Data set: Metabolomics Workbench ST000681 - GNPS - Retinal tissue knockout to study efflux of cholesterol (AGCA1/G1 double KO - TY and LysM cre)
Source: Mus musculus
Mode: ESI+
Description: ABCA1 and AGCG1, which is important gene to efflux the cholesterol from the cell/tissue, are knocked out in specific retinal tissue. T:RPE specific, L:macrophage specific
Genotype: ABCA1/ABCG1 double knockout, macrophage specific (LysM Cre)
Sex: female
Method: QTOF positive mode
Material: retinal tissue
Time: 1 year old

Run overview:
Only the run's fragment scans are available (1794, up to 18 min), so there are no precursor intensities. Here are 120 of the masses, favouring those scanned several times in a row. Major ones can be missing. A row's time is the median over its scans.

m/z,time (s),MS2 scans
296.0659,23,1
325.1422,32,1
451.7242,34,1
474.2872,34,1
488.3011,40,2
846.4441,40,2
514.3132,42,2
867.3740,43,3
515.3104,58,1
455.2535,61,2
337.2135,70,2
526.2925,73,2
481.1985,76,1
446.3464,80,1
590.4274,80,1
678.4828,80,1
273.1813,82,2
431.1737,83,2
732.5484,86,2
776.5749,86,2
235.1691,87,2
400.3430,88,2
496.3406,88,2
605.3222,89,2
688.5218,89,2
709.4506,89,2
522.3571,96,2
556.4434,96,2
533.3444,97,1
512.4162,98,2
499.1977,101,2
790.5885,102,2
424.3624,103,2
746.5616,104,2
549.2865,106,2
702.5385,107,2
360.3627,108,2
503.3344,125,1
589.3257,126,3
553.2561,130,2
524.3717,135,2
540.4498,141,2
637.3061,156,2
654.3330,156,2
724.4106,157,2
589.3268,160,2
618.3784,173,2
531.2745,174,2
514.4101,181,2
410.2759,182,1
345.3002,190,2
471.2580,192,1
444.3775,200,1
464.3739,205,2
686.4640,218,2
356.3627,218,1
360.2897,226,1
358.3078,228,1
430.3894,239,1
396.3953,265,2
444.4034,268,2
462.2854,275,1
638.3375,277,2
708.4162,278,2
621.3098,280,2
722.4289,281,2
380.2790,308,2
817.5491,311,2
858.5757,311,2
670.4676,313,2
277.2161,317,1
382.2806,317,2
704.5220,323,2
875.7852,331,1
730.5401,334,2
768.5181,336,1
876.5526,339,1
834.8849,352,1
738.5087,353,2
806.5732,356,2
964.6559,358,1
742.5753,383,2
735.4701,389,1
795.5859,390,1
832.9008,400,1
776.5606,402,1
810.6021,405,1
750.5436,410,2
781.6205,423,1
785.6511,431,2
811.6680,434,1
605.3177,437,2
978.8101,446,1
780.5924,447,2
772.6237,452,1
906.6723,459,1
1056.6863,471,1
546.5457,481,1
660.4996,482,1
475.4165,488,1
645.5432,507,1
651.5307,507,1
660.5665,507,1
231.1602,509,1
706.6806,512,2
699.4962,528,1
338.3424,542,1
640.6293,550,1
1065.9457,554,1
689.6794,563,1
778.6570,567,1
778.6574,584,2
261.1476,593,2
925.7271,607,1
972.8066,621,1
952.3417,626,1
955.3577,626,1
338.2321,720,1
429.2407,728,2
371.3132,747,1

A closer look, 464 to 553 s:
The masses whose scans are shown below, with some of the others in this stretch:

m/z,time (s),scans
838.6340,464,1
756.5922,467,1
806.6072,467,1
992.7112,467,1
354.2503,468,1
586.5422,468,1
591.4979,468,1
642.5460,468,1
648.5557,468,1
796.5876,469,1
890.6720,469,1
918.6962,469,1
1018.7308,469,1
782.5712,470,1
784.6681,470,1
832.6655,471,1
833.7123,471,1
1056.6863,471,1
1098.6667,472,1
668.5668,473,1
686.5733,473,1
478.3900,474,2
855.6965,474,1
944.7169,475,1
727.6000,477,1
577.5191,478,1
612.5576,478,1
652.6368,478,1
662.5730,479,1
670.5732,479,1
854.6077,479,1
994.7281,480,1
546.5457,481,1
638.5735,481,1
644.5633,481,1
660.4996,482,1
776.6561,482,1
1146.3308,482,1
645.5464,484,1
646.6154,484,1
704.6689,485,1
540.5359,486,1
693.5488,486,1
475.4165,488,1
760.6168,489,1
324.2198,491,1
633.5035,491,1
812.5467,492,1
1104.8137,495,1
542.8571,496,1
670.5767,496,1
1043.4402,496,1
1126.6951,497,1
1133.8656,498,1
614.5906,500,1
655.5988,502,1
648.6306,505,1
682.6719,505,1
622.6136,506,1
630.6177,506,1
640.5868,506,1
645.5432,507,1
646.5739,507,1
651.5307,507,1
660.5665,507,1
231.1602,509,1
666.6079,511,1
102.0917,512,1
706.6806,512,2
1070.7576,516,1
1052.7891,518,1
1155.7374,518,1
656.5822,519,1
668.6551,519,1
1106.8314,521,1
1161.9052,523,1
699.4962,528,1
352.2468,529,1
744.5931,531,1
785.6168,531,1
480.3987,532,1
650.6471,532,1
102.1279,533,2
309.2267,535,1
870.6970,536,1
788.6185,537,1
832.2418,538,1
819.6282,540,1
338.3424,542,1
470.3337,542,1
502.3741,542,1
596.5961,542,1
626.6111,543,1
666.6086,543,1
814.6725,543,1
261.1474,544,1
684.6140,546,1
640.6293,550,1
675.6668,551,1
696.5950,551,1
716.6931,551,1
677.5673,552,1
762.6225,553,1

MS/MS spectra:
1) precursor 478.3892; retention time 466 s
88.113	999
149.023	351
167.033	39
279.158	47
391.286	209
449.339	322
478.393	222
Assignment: Best ion formula, uncertain: C29H52NO4+. This scan alone may not settle the call. Confidence 0.81.
Annotated peaks:
  88.113 = C5H14N+
  149.023 = C8H5O3+
  279.158 = C16H23O4+ loss of C13H29N
  391.286 = C24H39O4+ loss of C5H13N
  478.393 = precursor

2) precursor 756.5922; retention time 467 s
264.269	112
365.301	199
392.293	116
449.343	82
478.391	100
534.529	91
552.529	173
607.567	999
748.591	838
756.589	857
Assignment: Ion formula C43H83NO7P+; adduct and structure open. Confidence 0.94. Likely class: Glycerophospholipids. This scan alone may not settle the call.
Annotated peaks:
  264.269 = C18H34N+
  478.391 = C29H52NO4+
  607.567 = C39H75O4+ loss of C4H8NO3P
  756.589 = precursor

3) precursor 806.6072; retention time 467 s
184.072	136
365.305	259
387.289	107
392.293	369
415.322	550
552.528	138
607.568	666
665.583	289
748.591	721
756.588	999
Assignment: Ion formula C47H85NO7P+; adduct and structure open. Confidence 0.92. Likely class: Glycerophospholipids.
Annotated peaks:
  365.305 = C23H41O3+
  387.289 = C25H39O3+
  415.322 = C27H43O3+
  756.588 = C43H83NO7P+ loss of C4H2

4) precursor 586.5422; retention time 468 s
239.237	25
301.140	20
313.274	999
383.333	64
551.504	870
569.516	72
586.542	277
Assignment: [M+NH4]+ of DG 16:0_16:0, C35H68O5 (rule-based lipid annotation). The spectrum gives chain length, not branching or attachment site.
Annotated peaks:
  313.274 = C19H37O3+
  551.504 = C35H67O4+ loss of H2O + NH3
  569.516 = C35H69O5+ loss of NH3
  586.542 = precursor

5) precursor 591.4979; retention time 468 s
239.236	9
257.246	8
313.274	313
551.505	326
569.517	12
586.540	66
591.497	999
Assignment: Appears at about the same time as scan 4, and the two masses fit one molecule, C35H68O5, as [M+NH4]+ there and [M+Na]+ here. That would make the ion C35H68NaO5+.
Annotated peaks:
  313.274 = C19H37O3+
  551.505 = C35H67O4+ loss of HNaO
  591.497 = precursor

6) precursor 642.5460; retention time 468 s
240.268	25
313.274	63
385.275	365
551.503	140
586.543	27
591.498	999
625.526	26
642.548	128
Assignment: Best ion formula, uncertain: C41H72NO4+. Confidence 0.62.
Annotated peaks:
  313.274 = C19H37O3+
  385.275 = C25H37O3+
  551.503 = C35H67O4+ loss of C6H5N
  591.498 = C40H65NO2+•
  642.548 = precursor

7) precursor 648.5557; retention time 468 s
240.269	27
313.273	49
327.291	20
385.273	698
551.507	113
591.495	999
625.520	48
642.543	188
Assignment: Best ion formula, uncertain: C40H74NO5+.
Annotated peaks:
  313.273 = C19H37O3+
  551.507 = C38H65NO+•
  591.495 = C37H67O5+ loss of C3H7N

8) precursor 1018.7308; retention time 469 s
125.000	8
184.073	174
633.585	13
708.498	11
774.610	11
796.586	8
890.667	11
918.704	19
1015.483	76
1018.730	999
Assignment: Probably PC 54:12, C62H100NO8P, as [M+H]+. Confidence 0.90.
Annotated peaks:
  125.000 = C2H6O4P+
  184.073 = C5H15NO4P+
  1018.730 = precursor

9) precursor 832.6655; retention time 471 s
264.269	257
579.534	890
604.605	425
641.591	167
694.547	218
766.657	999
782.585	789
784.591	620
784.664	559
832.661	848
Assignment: C48H91NNaO8+; most likely C48H91NO8 as [M+Na]+. No structure assigned. This scan alone may not settle the call. Confidence 0.83.
Annotated peaks:
  264.269 = C18H34N+
  604.605 = C40H78NO2+
  766.657 = C46H88NO7+ loss of C2H3NaO
  832.661 = precursor

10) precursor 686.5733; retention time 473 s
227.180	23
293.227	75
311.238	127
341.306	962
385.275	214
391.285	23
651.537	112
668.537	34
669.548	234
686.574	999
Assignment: diacylglycerol; DG 18:0_22:6; C43H72O5; [M+NH4]+.
Annotated peaks:
  293.227 = C22H29+
  311.238 = C22H31O+
  341.306 = C21H41O3+
  669.548 = C43H73O5+ loss of NH3
  686.574 = precursor

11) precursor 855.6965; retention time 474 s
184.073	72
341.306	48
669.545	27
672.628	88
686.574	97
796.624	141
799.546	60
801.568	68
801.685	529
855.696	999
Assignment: Best ion formula, uncertain: C47H97N2NaO7P+. Another ion of the same compound would help confirm this. Confidence 0.63.

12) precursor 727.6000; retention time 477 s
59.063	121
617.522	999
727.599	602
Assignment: Ion formula C45H79N2O5+; adduct and structure open. Another ion of the same compound would help confirm this. Confidence 0.91.
Annotated peaks:
  617.522 = C38H69N2O4+ loss of C7H10O
  727.599 = precursor

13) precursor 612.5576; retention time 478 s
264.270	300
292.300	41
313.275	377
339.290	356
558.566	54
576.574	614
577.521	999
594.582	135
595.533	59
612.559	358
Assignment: Ion formula C37H74NO5+; adduct and structure open. Confidence 1.00. Likely class: Glycerolipids.
Annotated peaks:
  264.270 = C18H34N+
  292.300 = C20H38N+
  313.275 = C19H37O3+
  339.290 = C21H39O3+
  577.521 = C37H69O4+ loss of H2O + NH3
  612.559 = precursor

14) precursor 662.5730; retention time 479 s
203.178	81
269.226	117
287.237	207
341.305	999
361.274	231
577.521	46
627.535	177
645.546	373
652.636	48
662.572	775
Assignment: DG 18:0_20:4, C41H72O5, [M+NH4]+; diacylglycerol by its class-specific fragments.
Annotated peaks:
  203.178 = C15H23+
  269.226 = C20H29+
  287.237 = C20H31O+
  341.305 = C21H41O3+
  361.274 = C23H37O3+
  627.535 = C41H71O4+ loss of H2O + NH3
  645.546 = C41H73O5+ loss of NH3
  662.572 = precursor

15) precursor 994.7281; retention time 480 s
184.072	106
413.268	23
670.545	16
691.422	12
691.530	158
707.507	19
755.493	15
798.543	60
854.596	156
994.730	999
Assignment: Tentatively the lipid PC 52:10 (C60H100NO8P, [M+H]+). Confidence 0.51.
Annotated peaks:
  184.072 = C5H15NO4P+
  413.268 = C26H37O4+
  691.530 = C45H71O5+
  798.543 = C47H77NO7P+ loss of C13H24O
  994.730 = precursor

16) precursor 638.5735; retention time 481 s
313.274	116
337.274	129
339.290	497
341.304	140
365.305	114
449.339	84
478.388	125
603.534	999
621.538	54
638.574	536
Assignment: [M+NH4]+ of DG 18:1_18:1, C39H72O5 (rule-based lipid annotation).
Annotated peaks:
  313.274 = C19H37O3+
  337.274 = C21H37O3+
  339.290 = C21H39O3+
  341.304 = C21H41O3+
  365.305 = C23H41O3+
  603.534 = C39H71O4+ loss of H2O + NH3
  638.574 = precursor

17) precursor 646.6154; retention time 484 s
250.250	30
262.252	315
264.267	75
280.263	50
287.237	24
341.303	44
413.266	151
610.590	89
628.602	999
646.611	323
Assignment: C42H80NO3+; most likely C42H79NO3 as [M+H]+. No structure assigned. Confidence 0.98. Likely class: Sphingolipids.
Annotated peaks:
  262.252 = C18H32N+
  280.263 = C18H34NO+
  341.303 = C21H41O3+
  610.590 = C42H76NO+ loss of 2 H2O
  628.602 = C42H78NO2+ loss of H2O
  646.611 = precursor

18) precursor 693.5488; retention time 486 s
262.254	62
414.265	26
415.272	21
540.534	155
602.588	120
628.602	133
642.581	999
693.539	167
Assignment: Reads as inorganic or metal-containing ion. Confidence 0.65.

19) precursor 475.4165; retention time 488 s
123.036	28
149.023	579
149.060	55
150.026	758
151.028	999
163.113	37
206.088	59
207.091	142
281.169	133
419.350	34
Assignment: Best ion formula, uncertain: C31H55O3+. This scan alone may not settle the call. Some main peaks are unassigned, so the spectrum may be mixed.

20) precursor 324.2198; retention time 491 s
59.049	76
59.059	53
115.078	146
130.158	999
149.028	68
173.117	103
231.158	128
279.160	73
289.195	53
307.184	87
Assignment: Low-mass fragments fit 59.049 C3H7O+. Formula: undetermined. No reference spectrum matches.

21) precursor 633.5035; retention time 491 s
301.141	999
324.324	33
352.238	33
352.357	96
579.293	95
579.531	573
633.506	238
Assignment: Best ion formula, uncertain: C37H70NaO6+. This scan alone may not settle the call. Confidence 0.72.

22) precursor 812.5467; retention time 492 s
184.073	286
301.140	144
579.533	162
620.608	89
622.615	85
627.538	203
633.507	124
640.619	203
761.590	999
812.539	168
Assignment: Best ion formula, uncertain: C44H79NO10P+.

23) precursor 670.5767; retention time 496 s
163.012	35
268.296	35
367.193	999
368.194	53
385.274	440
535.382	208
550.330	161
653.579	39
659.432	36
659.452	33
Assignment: Best ion formula, uncertain: C43H76NO4+.

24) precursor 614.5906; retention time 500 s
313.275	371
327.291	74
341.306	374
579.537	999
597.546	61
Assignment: Ranked ion formulas (unconfirmed): C41H76NO2+, score 0.47. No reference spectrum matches.

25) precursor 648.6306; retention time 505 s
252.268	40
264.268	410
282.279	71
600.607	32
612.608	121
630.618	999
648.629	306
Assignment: The fragments point to ceramide: Cer 18:1;O2/24:1, C42H81NO3, [M+H]+.
Annotated peaks:
  252.268 = C17H34N+
  264.268 = C18H34N+
  282.279 = C18H36NO+
  612.608 = C42H78NO+ loss of 2 H2O
  630.618 = C42H80NO2+ loss of H2O
  648.629 = precursor

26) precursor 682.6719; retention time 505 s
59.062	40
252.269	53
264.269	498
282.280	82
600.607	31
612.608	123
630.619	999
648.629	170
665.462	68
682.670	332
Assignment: Ion formula C43H88NO4+; adduct and structure open. Confidence 0.95. Likely class: Sphingolipids.
Annotated peaks:
  252.269 = C17H34N+
  264.269 = C18H34N+
  282.280 = C18H36NO+
  612.608 = C42H78NO+
  630.619 = C42H80NO2+
  648.629 = C42H82NO3+
  682.670 = precursor

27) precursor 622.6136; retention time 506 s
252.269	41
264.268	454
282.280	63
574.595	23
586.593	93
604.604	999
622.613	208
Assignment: Level 3: Cer 18:1;O2/22:0 | C40H79NO3 | [M+H]+.
Annotated peaks:
  252.269 = C17H34N+
  264.268 = C18H34N+
  282.280 = C18H36NO+
  586.593 = C40H76NO+ loss of 2 H2O
  604.604 = C40H78NO2+ loss of H2O
  622.613 = precursor

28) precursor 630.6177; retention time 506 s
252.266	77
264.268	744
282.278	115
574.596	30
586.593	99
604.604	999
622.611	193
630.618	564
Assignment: Ion formula C42H80NO2+; adduct and structure open. Confidence 0.97. Likely class: Sphingolipids.
Annotated peaks:
  264.268 = C18H34N+
  282.278 = C18H36NO+
  586.593 = C40H76NO+ loss of C2H4O
  604.604 = C40H78NO2+ loss of C2H2
  630.618 = precursor

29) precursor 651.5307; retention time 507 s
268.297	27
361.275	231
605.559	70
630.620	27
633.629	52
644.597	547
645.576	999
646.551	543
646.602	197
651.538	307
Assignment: Reads as inorganic or metal-containing ion. Confidence 0.65.

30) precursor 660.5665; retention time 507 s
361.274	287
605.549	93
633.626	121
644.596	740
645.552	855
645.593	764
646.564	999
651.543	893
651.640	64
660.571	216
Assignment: Reads as inorganic or metal-containing ion. Confidence 0.65.

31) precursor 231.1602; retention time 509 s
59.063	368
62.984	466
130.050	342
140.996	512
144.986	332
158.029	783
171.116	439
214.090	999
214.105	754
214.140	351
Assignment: Formula: undetermined. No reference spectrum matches.

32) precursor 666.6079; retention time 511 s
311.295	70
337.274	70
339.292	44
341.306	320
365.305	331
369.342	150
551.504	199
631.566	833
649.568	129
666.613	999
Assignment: Lipid: DG 18:0_20:2 (C41H76O5, [M+NH4]+).
Annotated peaks:
  311.295 = C20H39O2+
  337.274 = C21H37O3+
  341.306 = C21H41O3+
  365.305 = C23H41O3+
  551.504 = C35H67O4+ loss of C6H13NO
  631.566 = C41H75O4+ loss of H2O + NH3

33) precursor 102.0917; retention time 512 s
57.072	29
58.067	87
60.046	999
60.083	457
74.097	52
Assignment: Best ion formula, uncertain: C5H12NO+.

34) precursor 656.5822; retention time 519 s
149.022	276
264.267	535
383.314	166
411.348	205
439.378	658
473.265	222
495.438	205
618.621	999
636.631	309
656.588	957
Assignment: Formula only (level 4): ion C39H78NO6+; adduct uncertain.
Annotated peaks:
  149.022 = C8H5O3+
  264.267 = C18H34N+
  383.314 = C23H43O4+
  411.348 = C25H47O4+
  439.378 = C27H51O4+
  495.438 = C31H59O4+ loss of C8H19NO2
  656.588 = precursor

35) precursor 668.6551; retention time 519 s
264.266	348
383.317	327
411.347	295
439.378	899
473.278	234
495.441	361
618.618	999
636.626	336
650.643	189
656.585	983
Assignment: C42H86NO4+; most likely C42H85NO4 as [M+H]+. No structure assigned. Some main peaks are unassigned, so the spectrum may be mixed.

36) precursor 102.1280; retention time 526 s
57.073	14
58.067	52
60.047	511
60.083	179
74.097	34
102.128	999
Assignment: Best ion formula, uncertain: C6H16N+.

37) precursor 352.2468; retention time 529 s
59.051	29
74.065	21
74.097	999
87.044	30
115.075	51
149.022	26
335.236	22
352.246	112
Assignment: Best ion formula, uncertain: C20H34NO4+. This scan alone may not settle the call.

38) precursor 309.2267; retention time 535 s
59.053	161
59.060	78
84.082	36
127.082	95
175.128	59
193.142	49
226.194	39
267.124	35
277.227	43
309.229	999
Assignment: Low-mass fragments fit 59.060 C2H7N2+. Formula: undetermined. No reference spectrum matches.

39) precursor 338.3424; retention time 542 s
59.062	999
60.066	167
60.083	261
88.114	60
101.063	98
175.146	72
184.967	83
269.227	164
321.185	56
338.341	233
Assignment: Best ion formula, uncertain: C22H44NO+. The call may need more than this one scan. Some main peaks are unassigned, so the spectrum may be mixed.

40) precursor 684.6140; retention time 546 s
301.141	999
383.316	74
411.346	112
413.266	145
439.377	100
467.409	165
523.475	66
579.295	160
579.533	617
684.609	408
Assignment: Ion formula C41H82NO6+; adduct and structure open.

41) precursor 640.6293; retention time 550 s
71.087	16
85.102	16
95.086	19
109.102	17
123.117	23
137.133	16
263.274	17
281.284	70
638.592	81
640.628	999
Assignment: Low-mass fragments fit 137.133 C10H17+, 123.117 C9H15+, 109.102 C8H13+. Formula: undetermined. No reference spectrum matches.

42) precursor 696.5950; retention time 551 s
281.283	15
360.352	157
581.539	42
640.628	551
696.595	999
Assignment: Best ion formula, uncertain: C45H78NO4+. This scan alone may not settle the call.

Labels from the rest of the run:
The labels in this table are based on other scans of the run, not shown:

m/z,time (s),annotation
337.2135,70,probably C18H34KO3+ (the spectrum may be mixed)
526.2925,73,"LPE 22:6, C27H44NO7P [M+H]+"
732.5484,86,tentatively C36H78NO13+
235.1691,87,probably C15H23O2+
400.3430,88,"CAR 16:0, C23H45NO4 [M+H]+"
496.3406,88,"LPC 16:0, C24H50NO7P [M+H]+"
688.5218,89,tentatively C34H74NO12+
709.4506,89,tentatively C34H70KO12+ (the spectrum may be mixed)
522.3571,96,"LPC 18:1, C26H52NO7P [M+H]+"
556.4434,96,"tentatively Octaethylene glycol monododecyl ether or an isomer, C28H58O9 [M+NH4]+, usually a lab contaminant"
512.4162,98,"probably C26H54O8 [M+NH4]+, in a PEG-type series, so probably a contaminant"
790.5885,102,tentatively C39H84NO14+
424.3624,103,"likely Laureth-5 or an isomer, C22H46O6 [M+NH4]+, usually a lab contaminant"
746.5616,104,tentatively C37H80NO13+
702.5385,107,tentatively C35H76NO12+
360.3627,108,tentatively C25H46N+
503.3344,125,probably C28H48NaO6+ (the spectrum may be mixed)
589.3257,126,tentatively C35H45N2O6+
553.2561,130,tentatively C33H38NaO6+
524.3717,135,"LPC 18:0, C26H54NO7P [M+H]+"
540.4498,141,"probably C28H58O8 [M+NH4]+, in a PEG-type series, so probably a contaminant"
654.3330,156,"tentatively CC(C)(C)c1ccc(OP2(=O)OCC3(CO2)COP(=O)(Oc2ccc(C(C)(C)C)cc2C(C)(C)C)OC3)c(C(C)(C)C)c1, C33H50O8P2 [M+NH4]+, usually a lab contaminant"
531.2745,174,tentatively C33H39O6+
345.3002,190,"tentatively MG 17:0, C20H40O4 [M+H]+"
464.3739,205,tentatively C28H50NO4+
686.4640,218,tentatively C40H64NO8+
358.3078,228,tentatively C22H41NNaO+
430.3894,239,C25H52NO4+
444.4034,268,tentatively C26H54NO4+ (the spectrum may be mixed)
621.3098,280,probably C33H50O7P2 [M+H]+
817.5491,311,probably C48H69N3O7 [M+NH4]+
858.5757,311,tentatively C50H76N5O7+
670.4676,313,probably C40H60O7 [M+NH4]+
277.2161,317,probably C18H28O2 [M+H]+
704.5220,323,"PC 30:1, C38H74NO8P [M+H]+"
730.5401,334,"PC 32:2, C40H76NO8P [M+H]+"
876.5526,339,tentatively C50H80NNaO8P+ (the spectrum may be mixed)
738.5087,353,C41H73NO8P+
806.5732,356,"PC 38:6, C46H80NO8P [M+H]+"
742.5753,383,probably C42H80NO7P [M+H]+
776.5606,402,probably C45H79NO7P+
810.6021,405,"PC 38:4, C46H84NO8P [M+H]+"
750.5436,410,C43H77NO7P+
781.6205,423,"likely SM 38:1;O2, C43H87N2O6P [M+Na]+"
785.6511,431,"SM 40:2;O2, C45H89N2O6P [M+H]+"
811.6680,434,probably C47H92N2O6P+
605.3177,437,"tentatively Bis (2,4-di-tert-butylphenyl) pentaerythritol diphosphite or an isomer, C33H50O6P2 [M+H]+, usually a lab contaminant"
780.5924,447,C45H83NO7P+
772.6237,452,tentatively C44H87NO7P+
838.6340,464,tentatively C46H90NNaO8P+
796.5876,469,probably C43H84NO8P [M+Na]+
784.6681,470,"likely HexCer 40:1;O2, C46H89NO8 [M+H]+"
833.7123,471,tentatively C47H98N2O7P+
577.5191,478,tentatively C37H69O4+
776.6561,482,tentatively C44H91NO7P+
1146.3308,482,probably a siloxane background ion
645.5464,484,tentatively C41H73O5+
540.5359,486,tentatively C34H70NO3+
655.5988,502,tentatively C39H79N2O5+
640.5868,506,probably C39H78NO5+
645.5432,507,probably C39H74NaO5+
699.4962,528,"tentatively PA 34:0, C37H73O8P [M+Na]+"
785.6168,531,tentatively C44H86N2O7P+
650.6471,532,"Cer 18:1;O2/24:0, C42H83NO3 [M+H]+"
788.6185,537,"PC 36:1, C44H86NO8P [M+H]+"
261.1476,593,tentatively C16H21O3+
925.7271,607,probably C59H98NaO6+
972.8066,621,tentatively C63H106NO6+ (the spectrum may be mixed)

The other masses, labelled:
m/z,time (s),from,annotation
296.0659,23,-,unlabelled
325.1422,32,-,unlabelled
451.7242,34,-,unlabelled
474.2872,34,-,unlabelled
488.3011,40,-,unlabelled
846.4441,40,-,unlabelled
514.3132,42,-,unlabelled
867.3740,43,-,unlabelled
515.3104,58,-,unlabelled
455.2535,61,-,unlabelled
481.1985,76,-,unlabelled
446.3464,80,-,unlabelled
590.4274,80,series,"likely a PEG-type polymer or detergent, one of a series 44.026 Da apart in neutral mass"
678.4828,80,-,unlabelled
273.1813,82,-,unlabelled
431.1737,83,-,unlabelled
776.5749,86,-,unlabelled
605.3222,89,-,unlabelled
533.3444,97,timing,"probably [M+K]+ of the molecule that gives 512.4162 (C26H54O8), in a PEG-type series, so probably a contaminant"
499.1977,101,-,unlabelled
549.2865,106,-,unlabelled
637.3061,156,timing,"probably [M+H]+ of the molecule that gives 654.3330 (C33H50O8P2), usually a lab contaminant"
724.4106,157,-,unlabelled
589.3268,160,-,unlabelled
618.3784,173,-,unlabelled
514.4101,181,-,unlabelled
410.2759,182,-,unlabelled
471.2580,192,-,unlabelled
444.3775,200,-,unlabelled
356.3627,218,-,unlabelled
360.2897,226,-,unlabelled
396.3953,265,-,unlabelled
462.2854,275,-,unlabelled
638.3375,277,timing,probably [M+NH4]+ of the molecule that gives 621.3098 (C33H50O7P2)
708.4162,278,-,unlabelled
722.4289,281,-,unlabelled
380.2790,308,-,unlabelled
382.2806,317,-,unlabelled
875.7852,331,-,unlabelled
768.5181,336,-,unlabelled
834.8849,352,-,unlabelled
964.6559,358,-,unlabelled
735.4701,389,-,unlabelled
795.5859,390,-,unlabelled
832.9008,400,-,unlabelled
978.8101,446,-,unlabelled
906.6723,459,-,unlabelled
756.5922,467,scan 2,probably C43H83NO7P+
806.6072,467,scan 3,C47H85NO7P+
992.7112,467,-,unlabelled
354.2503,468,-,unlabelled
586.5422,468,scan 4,"DG 16:0_16:0, C35H68O5 [M+NH4]+"
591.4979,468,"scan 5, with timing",probably [M+Na]+ of the molecule that gives 586.5422 (DG 16:0_16:0)
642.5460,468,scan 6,tentatively C41H72NO4+
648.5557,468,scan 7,tentatively C40H74NO5+
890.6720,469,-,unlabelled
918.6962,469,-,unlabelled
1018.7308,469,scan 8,"likely PC 54:12, C62H100NO8P [M+H]+"
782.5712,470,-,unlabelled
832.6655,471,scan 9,probably C48H91NO8 [M+Na]+
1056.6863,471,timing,probably [M+K]+ of the molecule that gives 1018.7308 (likely PC 54:12)
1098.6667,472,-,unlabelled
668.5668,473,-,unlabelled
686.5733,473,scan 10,"DG 18:0_22:6, C43H72O5 [M+NH4]+"
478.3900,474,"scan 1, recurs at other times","tentatively C29H52NO4+ (perhaps background, or a peak's tail)"
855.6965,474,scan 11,tentatively C47H97N2NaO7P+
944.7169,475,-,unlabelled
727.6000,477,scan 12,probably C45H79N2O5+
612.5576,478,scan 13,C37H74NO5+
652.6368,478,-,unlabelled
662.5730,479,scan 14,"DG 18:0_20:4, C41H72O5 [M+NH4]+"
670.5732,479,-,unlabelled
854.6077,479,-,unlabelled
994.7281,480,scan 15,"tentatively PC 52:10, C60H100NO8P [M+H]+"
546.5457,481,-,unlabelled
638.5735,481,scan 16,"DG 18:1_18:1, C39H72O5 [M+NH4]+"
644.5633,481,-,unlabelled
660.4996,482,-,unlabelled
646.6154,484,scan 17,probably C42H79NO3 [M+H]+
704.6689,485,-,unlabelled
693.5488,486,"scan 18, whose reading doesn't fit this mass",unlabelled
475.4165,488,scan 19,tentatively C31H55O3+ (the spectrum may be mixed)
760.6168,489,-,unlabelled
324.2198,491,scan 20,unlabelled
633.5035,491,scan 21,tentatively C37H70NaO6+
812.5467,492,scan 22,tentatively C44H79NO10P+
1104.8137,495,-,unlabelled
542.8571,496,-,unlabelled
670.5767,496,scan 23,tentatively C43H76NO4+
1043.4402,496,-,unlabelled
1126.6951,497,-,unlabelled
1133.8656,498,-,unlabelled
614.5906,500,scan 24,unlabelled
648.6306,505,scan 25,"Cer 18:1;O2/24:1, C42H81NO3 [M+H]+"
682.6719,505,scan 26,C43H88NO4+
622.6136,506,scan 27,"Cer 18:1;O2/22:0, C40H79NO3 [M+H]+"
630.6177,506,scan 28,C42H80NO2+
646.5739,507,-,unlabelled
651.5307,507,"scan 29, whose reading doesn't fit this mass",unlabelled
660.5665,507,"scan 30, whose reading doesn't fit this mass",unlabelled
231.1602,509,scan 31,unlabelled
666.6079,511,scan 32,"DG 18:0_20:2, C41H76O5 [M+NH4]+"
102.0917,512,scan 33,tentatively C5H12NO+
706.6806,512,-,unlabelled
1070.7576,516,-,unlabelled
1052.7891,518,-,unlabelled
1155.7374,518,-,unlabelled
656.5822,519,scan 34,C39H78NO6+
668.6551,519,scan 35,probably C42H85NO4 [M+H]+ (the spectrum may be mixed)
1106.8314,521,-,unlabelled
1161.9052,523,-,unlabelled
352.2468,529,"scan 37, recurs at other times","tentatively C20H34NO4+ (perhaps background, or a peak's tail)"
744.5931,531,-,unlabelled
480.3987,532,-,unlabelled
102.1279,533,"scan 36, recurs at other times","tentatively C6H16N+ (perhaps background, or a peak's tail)"
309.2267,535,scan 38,unlabelled
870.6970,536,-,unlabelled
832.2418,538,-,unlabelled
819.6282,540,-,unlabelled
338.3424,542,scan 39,tentatively C22H44NO+ (the spectrum may be mixed)
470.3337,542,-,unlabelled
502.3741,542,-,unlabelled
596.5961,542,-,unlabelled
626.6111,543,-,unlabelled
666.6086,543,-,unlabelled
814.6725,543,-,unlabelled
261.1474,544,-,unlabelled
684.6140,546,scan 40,probably C41H82NO6+
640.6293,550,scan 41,unlabelled
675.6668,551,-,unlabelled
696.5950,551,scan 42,tentatively C45H78NO4+
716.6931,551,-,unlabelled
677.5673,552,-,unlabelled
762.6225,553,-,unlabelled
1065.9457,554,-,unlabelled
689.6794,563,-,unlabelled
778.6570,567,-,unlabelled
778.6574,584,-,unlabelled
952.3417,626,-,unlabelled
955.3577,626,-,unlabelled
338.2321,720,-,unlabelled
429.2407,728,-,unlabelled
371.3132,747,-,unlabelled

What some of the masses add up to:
- At 98 s, 2 masses probably come from one molecule, C26H54O8, in a PEG-type series, so probably a contaminant: 512.4162 [M+NH4]+ and 533.3444 [M+K]+.
- At 156 s, 2 masses probably come from one molecule, tentatively CC(C)(C)c1ccc(OP2(=O)OCC3(CO2)COP(=O)(Oc2ccc(C(C)(C)C)cc2C(C)(C)C)OC3)c(C(C)(C)C)c1 (C33H50O8P2), usually a lab contaminant: 654.3330 [M+NH4]+ and 637.3061 [M+H]+.
- At 280 s, 2 masses probably come from one molecule, C33H50O7P2: 621.3098 [M+H]+ and 638.3375 [M+NH4]+.
- At 468 s, 2 masses probably come from one molecule, DG 16:0_16:0 (C35H68O5): 586.5422 [M+NH4]+ and 591.4979 [M+Na]+.
- At 469 s, 2 masses probably come from one molecule, likely PC 54:12 (C62H100NO8P): 1018.7308 [M+H]+ and 1056.6863 [M+K]+.